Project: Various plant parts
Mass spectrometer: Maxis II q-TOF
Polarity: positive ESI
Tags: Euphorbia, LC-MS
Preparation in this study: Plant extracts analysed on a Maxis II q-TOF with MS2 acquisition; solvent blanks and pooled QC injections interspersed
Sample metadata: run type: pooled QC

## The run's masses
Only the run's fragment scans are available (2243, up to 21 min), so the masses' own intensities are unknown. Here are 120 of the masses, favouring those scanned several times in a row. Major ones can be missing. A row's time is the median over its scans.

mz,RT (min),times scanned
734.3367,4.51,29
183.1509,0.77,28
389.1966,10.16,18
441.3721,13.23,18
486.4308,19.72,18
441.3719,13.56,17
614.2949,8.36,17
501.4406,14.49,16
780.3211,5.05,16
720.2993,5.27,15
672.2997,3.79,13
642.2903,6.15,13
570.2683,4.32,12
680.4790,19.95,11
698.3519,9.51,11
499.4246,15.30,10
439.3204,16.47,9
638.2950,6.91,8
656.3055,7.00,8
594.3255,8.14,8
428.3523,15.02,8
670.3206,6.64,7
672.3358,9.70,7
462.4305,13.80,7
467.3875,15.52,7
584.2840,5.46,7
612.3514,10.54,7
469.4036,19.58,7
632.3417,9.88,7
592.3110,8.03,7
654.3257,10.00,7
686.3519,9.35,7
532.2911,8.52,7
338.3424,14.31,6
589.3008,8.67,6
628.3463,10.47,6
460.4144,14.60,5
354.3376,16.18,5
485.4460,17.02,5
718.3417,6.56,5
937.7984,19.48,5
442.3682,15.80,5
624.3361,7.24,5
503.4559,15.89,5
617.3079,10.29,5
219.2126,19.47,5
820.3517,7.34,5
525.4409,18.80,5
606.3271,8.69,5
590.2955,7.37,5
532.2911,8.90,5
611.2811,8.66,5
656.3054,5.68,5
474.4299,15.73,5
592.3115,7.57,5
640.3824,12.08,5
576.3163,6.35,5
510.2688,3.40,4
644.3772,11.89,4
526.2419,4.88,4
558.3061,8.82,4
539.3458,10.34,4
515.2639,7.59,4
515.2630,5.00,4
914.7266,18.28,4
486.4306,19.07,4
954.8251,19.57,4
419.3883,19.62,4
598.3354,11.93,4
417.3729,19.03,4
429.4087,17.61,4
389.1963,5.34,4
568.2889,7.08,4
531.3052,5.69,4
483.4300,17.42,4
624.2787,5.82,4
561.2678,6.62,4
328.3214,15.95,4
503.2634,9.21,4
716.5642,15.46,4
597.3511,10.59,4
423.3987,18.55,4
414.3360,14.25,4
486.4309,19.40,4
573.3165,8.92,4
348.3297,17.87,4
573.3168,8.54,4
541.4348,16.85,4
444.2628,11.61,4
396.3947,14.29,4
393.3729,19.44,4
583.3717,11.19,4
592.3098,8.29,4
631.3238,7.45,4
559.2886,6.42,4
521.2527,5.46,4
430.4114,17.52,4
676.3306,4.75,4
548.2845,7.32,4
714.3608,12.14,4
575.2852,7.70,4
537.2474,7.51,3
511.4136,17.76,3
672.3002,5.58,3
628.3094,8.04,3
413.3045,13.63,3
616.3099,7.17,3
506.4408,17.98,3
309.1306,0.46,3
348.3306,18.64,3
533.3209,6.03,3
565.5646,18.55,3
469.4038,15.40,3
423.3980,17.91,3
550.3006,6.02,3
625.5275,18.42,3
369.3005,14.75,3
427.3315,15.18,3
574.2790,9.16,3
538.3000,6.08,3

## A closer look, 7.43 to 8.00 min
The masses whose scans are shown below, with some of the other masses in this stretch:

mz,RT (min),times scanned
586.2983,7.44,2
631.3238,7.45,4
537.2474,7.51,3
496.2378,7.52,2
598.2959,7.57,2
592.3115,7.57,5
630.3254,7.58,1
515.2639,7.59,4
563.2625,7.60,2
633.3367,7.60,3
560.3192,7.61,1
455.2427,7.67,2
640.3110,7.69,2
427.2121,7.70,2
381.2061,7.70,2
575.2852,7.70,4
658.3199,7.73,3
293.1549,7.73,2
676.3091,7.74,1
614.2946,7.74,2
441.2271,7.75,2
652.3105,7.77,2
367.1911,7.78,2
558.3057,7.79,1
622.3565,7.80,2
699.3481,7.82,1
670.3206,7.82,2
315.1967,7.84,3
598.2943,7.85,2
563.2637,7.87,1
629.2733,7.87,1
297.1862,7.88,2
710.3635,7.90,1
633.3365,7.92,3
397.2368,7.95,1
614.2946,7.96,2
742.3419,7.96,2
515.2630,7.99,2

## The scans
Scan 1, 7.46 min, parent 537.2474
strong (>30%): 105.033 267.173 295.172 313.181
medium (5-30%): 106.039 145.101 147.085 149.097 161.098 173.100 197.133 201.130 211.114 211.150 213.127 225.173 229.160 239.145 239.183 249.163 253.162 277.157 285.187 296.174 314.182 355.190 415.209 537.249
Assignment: The ion is C31H37O8+. Confidence 0.98.
Annotated peaks: 537.249 = C31H37O8+ (precursor) | 415.209 = C24H31O6+ | 355.190 = C22H27O4+ | 313.181 = C20H25O3+ | 285.187 = C19H25O2+ | 277.157 = C20H21O+ | 267.173 = C19H23O+ | 253.162 = C11H25O6+ | 249.163 = C19H21+ | 229.160 = C16H21O+ | 213.127 = C15H17O+ | 211.150 = C16H19+ | 197.133 = C15H17+ | 149.097 = C10H13O+ | 145.101 = C11H13+ | 105.033 = C7H5O+

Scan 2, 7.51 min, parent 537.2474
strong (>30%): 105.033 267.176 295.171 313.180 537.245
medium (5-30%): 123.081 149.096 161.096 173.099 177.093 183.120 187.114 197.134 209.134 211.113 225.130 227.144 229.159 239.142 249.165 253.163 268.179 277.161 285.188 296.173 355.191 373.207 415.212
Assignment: The ion is C31H37O8+. Confidence 0.98.
Annotated peaks: 537.245 = C31H37O8+ (precursor) | 415.212 = C24H31O6+ | 355.191 = C22H27O4+ | 313.180 = C20H25O3+ | 295.171 = C20H23O2+ | 267.176 = C19H23O+ | 253.163 = C11H25O6+ | 249.165 = C19H21+ | 239.142 = C17H19O+ | 229.159 = C16H21O+ | 227.144 = C16H19O+ | 225.130 = C9H21O6+ | 211.113 = C15H15O+ | 209.134 = C16H17+ | 161.096 = C11H13O+ | 149.096 = C10H13O+ | 123.081 = C8H11O+ | 105.033 = C7H5O+

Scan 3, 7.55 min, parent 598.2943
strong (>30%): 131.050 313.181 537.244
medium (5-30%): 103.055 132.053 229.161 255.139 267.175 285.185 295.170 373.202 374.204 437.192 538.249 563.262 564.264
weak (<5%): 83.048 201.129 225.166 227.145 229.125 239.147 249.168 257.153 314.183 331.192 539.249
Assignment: Ion C33H44NO9+, likely [M+NH4]+ of C33H40O9; structure open. Confidence 0.97.
Annotated peaks: 563.262 = C33H39O8+ | 537.244 = C31H37O8+ | 437.192 = C26H29O6+ | 373.202 = C22H29O5+ | 295.170 = C20H23O2+ | 285.185 = C19H25O2+ | 267.175 = C19H23O+ | 257.153 = C17H21O2+ | 255.139 = C17H19O2+ | 249.168 = C12H25O5+ | 239.147 = C10H23O6+ | 229.161 = C16H21O+ | 229.125 = C15H17O2+ | 227.145 = C16H19O+ | 201.129 = C14H17O+ | 131.050 = C9H7O+ | 103.055 = C8H7+ | 83.048 = C5H7O+

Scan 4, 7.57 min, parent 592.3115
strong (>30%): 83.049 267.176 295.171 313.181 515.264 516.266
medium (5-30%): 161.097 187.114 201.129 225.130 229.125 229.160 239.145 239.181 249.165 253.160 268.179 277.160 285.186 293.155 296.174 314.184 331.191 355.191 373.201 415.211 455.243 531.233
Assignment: Ion C31H46NO10+, likely [M+NH4]+ of C31H42O10; structure open. Confidence 0.97.
Annotated peaks: 515.264 = C29H39O8+ | 455.243 = C27H35O6+ | 415.211 = C24H31O6+ | 373.201 = C22H29O5+ | 355.191 = C22H27O4+ | 331.191 = C20H27O4+ | 313.181 = C20H25O3+ | 293.155 = C20H21O2+ | 285.186 = C19H25O2+ | 277.160 = C20H21O+ | 267.176 = C19H23O+ | 253.160 = C18H21O+ | 249.165 = C19H21+ | 239.181 = C18H23+ | 239.145 = C17H19O+ | 229.160 = C16H21O+ | 161.097 = C11H13O+ | 83.049 = C5H7O+

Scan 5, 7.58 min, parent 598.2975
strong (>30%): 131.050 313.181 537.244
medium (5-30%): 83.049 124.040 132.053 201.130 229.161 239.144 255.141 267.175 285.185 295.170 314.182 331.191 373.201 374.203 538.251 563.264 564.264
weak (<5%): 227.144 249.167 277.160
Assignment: Ion C33H44NO9+, likely [M+NH4]+ of C33H40O9; structure open. Confidence 0.97.
Annotated peaks: 564.264 = C32H38NO8+ | 563.264 = C33H39O8+ | 537.244 = C31H37O8+ | 373.201 = C22H29O5+ | 331.191 = C20H27O4+ | 313.181 = C20H25O3+ | 295.170 = C20H23O2+ | 285.185 = C19H25O2+ | 277.160 = C20H21O+ | 267.175 = C19H23O+ | 255.141 = C10H23O7+ | 249.167 = C12H25O5+ | 239.144 = C17H19O+ | 229.161 = C16H21O+ | 227.144 = C16H19O+ | 131.050 = C9H7O+ | 83.049 = C5H7O+

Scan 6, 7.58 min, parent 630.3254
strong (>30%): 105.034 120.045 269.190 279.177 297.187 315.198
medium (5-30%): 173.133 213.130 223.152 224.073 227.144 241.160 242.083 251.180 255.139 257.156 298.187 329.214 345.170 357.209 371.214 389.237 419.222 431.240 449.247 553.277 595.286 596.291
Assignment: The ion is C34H48NO10+. Confidence 0.99.
Annotated peaks: 595.286 = C34H43O9+ | 553.277 = C32H41O8+ | 449.247 = C32H33O2+ | 431.240 = C25H35O6+ | 345.170 = C20H25O5+ | 297.187 = C20H25O2+ | 279.177 = C13H27O6+ | 269.190 = C19H25O+ | 255.139 = C17H19O2+ | 251.180 = C19H23+ | 242.083 = C14H12NO3+ | 241.160 = C17H21O+ | 227.144 = C16H19O+ | 224.073 = C14H10NO2+ | 223.152 = C10H23O5+ | 173.133 = C13H17+ | 105.034 = C7H5O+

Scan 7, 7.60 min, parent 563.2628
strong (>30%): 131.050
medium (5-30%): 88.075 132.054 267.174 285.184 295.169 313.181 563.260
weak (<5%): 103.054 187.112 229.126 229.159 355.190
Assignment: Comes out with scan 3, and together they fit one molecule, C33H40O9, as [M+NH4]+ there and [M+H-H2O]+ here. That would make the ion C33H39O8+.
Annotated peaks: 563.260 = C33H39O8+ (precursor) | 355.190 = C22H27O4+ | 295.169 = C20H23O2+ | 285.184 = C19H25O2+ | 267.174 = C19H23O+ | 229.159 = C16H21O+ | 187.112 = C13H15O+ | 131.050 = C9H7O+ | 103.054 = C8H7+

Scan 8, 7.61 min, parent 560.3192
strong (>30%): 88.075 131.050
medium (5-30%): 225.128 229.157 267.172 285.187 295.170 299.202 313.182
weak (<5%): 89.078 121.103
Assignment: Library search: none. Tentative formulas, best first: C31H46NO8+ 0.14. Fragments with one fitting formula: 88.075 C4H10NO+.

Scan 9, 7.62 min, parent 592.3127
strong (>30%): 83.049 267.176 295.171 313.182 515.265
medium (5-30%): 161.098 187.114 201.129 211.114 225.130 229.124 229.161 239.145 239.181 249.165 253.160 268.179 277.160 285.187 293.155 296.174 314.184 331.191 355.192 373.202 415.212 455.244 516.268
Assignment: The ion is C31H46NO10+. Confidence 0.99.
Annotated peaks: 515.265 = C29H39O8+ | 455.244 = C27H35O6+ | 415.212 = C24H31O6+ | 331.191 = C20H27O4+ | 293.155 = C20H21O2+ | 285.187 = C19H25O2+ | 277.160 = C20H21O+ | 267.176 = C19H23O+ | 253.160 = C18H21O+ | 249.165 = C19H21+ | 239.181 = C18H23+ | 239.145 = C17H19O+ | 229.161 = C16H21O+ | 229.124 = C15H17O2+ | 201.129 = C14H17O+ | 187.114 = C13H15O+ | 83.049 = C5H7O+

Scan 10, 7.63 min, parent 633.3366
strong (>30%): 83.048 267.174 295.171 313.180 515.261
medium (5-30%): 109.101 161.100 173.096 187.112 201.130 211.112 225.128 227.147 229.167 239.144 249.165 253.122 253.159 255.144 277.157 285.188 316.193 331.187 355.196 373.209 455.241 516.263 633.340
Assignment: The ion is C33H49N2O10+. Another ion of the same compound would help confirm this. Confidence 0.96.
Annotated peaks: 633.340 = C33H49N2O10+ (precursor) | 355.196 = C15H31O9+ | 313.180 = C20H25O3+ | 295.171 = C20H23O2+ | 267.174 = C19H23O+ | 255.144 = C10H23O7+ | 253.159 = C18H21O+ | 253.122 = C17H17O2+ | 249.165 = C19H21+ | 239.144 = C17H19O+ | 225.128 = C16H17O+ | 211.112 = C15H15O+ | 187.112 = C13H15O+ | 173.096 = C12H13O+ | 109.101 = C8H13+ | 83.048 = C5H7O+

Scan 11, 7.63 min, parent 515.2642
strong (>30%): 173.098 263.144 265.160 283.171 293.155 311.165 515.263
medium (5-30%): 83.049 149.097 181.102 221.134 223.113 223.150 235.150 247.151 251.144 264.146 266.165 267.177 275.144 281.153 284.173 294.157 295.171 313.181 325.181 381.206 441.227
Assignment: The ion is C29H39O8+. Confidence 0.97.
Annotated peaks: 515.263 = C29H39O8+ (precursor) | 441.227 = C26H33O6+ | 381.206 = C24H29O4+ | 313.181 = C20H25O3+ | 311.165 = C20H23O3+ | 295.171 = C20H23O2+ | 293.155 = C20H21O2+ | 283.171 = C19H23O2+ | 281.153 = C19H21O2+ | 275.144 = C20H19O+ | 267.177 = C12H27O6+ | 265.160 = C19H21O+ | 263.144 = C19H19O+ | 251.144 = C18H19O+ | 247.151 = C12H23O5+ | 235.150 = C18H19+ | 223.150 = C17H19+ | 223.113 = C16H15O+ | 221.134 = C17H17+ | 181.102 = C14H13+ | 173.098 = C12H13O+ | 149.097 = C10H13O+ | 83.049 = C5H7O+

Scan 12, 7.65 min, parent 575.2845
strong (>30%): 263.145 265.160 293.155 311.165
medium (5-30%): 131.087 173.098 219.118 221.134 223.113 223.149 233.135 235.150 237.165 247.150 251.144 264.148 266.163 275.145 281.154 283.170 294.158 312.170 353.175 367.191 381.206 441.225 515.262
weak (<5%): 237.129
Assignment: The ion is C31H43O10+. Another ion of the same compound would help confirm this. Confidence 0.93.
Annotated peaks: 515.262 = C29H39O8+ | 441.225 = C26H33O6+ | 381.206 = C24H29O4+ | 367.191 = C23H27O4+ | 353.175 = C22H25O4+ | 311.165 = C20H23O3+ | 293.155 = C20H21O2+ | 283.170 = C19H23O2+ | 281.154 = C19H21O2+ | 275.145 = C20H19O+ | 265.160 = C19H21O+ | 263.145 = C19H19O+ | 251.144 = C18H19O+ | 247.150 = C19H19+ | 237.165 = C18H21+ | 237.129 = C17H17O+ | 235.150 = C18H19+ | 233.135 = C18H17+ | 223.149 = C17H19+ | 223.113 = C16H15O+ | 221.134 = C17H17+ | 219.118 = C17H15+ | 173.098 = C12H13O+ | 131.087 = C10H11+

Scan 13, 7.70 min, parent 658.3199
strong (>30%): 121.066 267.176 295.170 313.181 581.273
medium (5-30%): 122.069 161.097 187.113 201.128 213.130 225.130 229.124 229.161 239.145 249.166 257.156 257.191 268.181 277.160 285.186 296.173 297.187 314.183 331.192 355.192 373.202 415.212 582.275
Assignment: Ion formula probably C35H48NO11+. Another ion of the same compound would help confirm this. Confidence 0.70.
Annotated peaks: 581.273 = C33H41O9+ | 313.181 = C20H25O3+ | 295.170 = C20H23O2+ | 285.186 = C19H25O2+ | 277.160 = C20H21O+ | 267.176 = C19H23O+ | 257.191 = C18H25O+ | 257.156 = C17H21O2+ | 249.166 = C19H21+ | 239.145 = C17H19O+ | 229.124 = C15H17O2+ | 225.130 = C16H17O+ | 201.128 = C14H17O+ | 187.113 = C13H15O+ | 161.097 = C11H13O+ | 121.066 = C8H9O+

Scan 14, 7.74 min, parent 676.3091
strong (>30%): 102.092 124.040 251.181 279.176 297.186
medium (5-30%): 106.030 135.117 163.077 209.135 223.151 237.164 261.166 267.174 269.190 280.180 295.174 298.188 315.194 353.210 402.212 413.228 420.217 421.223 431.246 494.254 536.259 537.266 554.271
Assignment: Ion C38H46NO10+, likely [M+H]+ of C38H45NO10; structure open. Confidence 0.79.
Annotated peaks: 554.271 = C31H40NO8+ | 536.259 = C31H38NO7+ | 494.254 = C29H36NO6+ | 420.217 = C26H30NO4+ | 413.228 = C25H33O5+ | 402.212 = C19H32NO8+ | 353.210 = C23H29O3+ | 315.194 = C20H27O3+ | 297.186 = C20H25O2+ | 295.174 = C13H27O7+ | 279.176 = C20H23O+ | 269.190 = C19H25O+ | 267.174 = C19H23O+ | 261.166 = C20H21+ | 251.181 = C19H23+ | 237.164 = C18H21+ | 135.117 = C10H15+ | 124.040 = C6H6NO2+ | 106.030 = C6H4NO+ | 102.092 = C5H12NO+

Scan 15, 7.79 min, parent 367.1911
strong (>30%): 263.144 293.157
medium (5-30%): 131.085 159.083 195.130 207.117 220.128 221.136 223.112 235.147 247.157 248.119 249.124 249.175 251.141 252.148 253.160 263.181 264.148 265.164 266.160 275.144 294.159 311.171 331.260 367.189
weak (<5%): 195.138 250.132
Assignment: The ion is C23H27O4+. Much of the strong signal is not assigned to this ion.

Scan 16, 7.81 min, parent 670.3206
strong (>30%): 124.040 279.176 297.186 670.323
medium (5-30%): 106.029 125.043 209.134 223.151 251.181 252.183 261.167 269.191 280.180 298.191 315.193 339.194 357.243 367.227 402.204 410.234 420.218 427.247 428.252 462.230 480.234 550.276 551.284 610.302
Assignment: Ion C36H48NO11+, likely [M+H]+ of C36H47NO11; structure open. A better scan would help confirm this. Confidence 0.84.
Annotated peaks: 670.323 = C36H48NO11+ (precursor) | 610.302 = C34H44NO9+ | 551.284 = C29H43O10+ | 550.276 = C32H40NO7+ | 480.234 = C28H34NO6+ | 427.247 = C26H35O5+ | 402.204 = C26H28NO3+ | 367.227 = C24H31O3+ | 357.243 = C23H33O3+ | 339.194 = C22H27O3+ | 315.193 = C20H27O3+ | 297.186 = C20H25O2+ | 279.176 = C20H23O+ | 269.191 = C19H25O+ | 261.167 = C13H25O5+ | 251.181 = C19H23+ | 209.134 = C16H17+ | 124.040 = C6H6NO2+ | 106.029 = C6H4NO+

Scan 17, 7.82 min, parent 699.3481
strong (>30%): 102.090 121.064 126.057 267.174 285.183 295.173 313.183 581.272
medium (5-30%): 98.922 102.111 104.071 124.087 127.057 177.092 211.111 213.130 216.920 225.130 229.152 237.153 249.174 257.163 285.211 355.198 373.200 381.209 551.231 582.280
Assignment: Ion formula probably C37H51N2O11+. Another ion of the same compound would help confirm this. Confidence 0.85.
Annotated peaks: 582.280 = C36H40NO6+ | 313.183 = C13H29O8+ | 295.173 = C13H27O7+ | 267.174 = C19H23O+ | 257.163 = C16H21N2O+ | 229.152 = C11H21N2O3+ | 225.130 = C9H21O6+ | 211.111 = C15H15O+ | 177.092 = C11H13O2+ | 121.064 = C8H9O+ | 104.071 = C4H10NO2+ | 102.090 = C5H12NO+

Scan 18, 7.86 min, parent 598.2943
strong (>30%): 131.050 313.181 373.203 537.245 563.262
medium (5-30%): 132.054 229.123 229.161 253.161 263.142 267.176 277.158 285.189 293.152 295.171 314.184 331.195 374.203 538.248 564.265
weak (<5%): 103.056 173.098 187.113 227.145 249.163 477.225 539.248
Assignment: Ion formula probably C33H44NO9+. A better scan would help confirm this. Confidence 0.70.
Annotated peaks: 563.262 = C33H39O8+ | 537.245 = C31H37O8+ | 477.225 = C29H33O6+ | 313.181 = C20H25O3+ | 293.152 = C20H21O2+ | 277.158 = C20H21O+ | 267.176 = C19H23O+ | 263.142 = C19H19O+ | 253.161 = C11H25O6+ | 249.163 = C19H21+ | 229.123 = C15H17O2+ | 227.145 = C16H19O+ | 187.113 = C13H15O+ | 173.098 = C12H13O+ | 131.050 = C9H7O+ | 103.056 = C8H7+

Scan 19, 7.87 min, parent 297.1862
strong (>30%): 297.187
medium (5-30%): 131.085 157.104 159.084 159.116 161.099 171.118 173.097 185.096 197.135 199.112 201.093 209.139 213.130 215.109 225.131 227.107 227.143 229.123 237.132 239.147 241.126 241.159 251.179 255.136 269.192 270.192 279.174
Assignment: The ion is C20H25O2+. A better scan would help confirm this. Confidence 0.94.
Annotated peaks: 297.187 = C20H25O2+ (precursor) | 279.174 = C20H23O+ | 269.192 = C19H25O+ | 255.136 = C17H19O2+ | 251.179 = C19H23+ | 241.159 = C17H21O+ | 229.123 = C15H17O2+ | 227.143 = C16H19O+ | 227.107 = C15H15O2+ | 201.093 = C13H13O2+ | 199.112 = C14H15O+ | 185.096 = C13H13O+ | 173.097 = C12H13O+ | 171.118 = C13H15+ | 159.116 = C12H15+ | 131.085 = C10H11+

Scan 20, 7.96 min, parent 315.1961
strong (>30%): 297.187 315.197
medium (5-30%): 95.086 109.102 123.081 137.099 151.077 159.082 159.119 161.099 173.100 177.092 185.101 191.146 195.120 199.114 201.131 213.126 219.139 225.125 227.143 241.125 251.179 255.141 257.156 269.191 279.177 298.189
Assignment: The ion is C20H27O3+. A better scan would help confirm this. Confidence 0.96.
Annotated peaks: 315.197 = C20H27O3+ (precursor) | 297.187 = C20H25O2+ | 269.191 = C19H25O+ | 257.156 = C17H21O2+ | 251.179 = C19H23+ | 227.143 = C16H19O+ | 225.125 = C16H17O+ | 219.139 = C14H19O2+ | 213.126 = C15H17O+ | 177.092 = C11H13O2+ | 123.081 = C8H11O+ | 109.102 = C8H13+ | 95.086 = C7H11+

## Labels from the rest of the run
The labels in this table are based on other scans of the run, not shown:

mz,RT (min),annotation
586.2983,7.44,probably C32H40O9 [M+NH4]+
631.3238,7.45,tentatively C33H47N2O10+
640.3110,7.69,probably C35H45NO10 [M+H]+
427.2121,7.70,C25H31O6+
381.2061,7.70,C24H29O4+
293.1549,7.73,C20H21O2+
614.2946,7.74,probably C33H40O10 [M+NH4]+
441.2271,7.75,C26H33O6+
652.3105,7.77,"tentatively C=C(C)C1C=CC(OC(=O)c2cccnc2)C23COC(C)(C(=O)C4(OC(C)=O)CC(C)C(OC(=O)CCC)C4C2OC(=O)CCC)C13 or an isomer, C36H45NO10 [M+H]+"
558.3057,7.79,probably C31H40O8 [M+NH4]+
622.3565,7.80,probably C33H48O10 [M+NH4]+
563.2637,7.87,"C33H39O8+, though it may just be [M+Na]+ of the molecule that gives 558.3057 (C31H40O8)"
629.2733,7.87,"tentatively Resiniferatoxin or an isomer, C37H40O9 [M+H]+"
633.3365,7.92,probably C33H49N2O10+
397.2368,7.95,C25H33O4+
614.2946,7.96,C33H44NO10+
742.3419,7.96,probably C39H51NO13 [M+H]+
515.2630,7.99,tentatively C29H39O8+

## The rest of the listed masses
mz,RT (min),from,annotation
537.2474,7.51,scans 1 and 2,C31H37O8+
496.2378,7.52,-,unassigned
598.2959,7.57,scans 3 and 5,probably C33H40O9 [M+NH4]+
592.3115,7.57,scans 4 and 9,probably C31H42O10 [M+NH4]+
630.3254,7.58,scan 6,C34H48NO10+
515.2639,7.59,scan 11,C29H39O8+
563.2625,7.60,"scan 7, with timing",probably [M+H-H2O]+ of the molecule that gives 598.2959 (C33H40O9)
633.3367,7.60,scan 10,probably C33H49N2O10+
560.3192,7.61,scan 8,unassigned
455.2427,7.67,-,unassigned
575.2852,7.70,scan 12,probably C31H43O10+
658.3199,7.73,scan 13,tentatively C35H48NO11+
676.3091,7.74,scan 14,probably C38H45NO10 [M+H]+
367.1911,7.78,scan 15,probably C23H27O4+ (the spectrum may be mixed)
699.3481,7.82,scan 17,tentatively C37H51N2O11+
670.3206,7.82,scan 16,probably C36H47NO11 [M+H]+
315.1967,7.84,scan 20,probably C20H27O3+
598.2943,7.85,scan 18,tentatively C33H44NO9+
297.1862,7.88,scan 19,probably C20H25O2+
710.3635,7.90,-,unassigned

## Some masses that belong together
- At 7.57 min, 2 masses probably come from one molecule, C33H40O9: 598.2959 [M+NH4]+ and 563.2625 [M+H-H2O]+.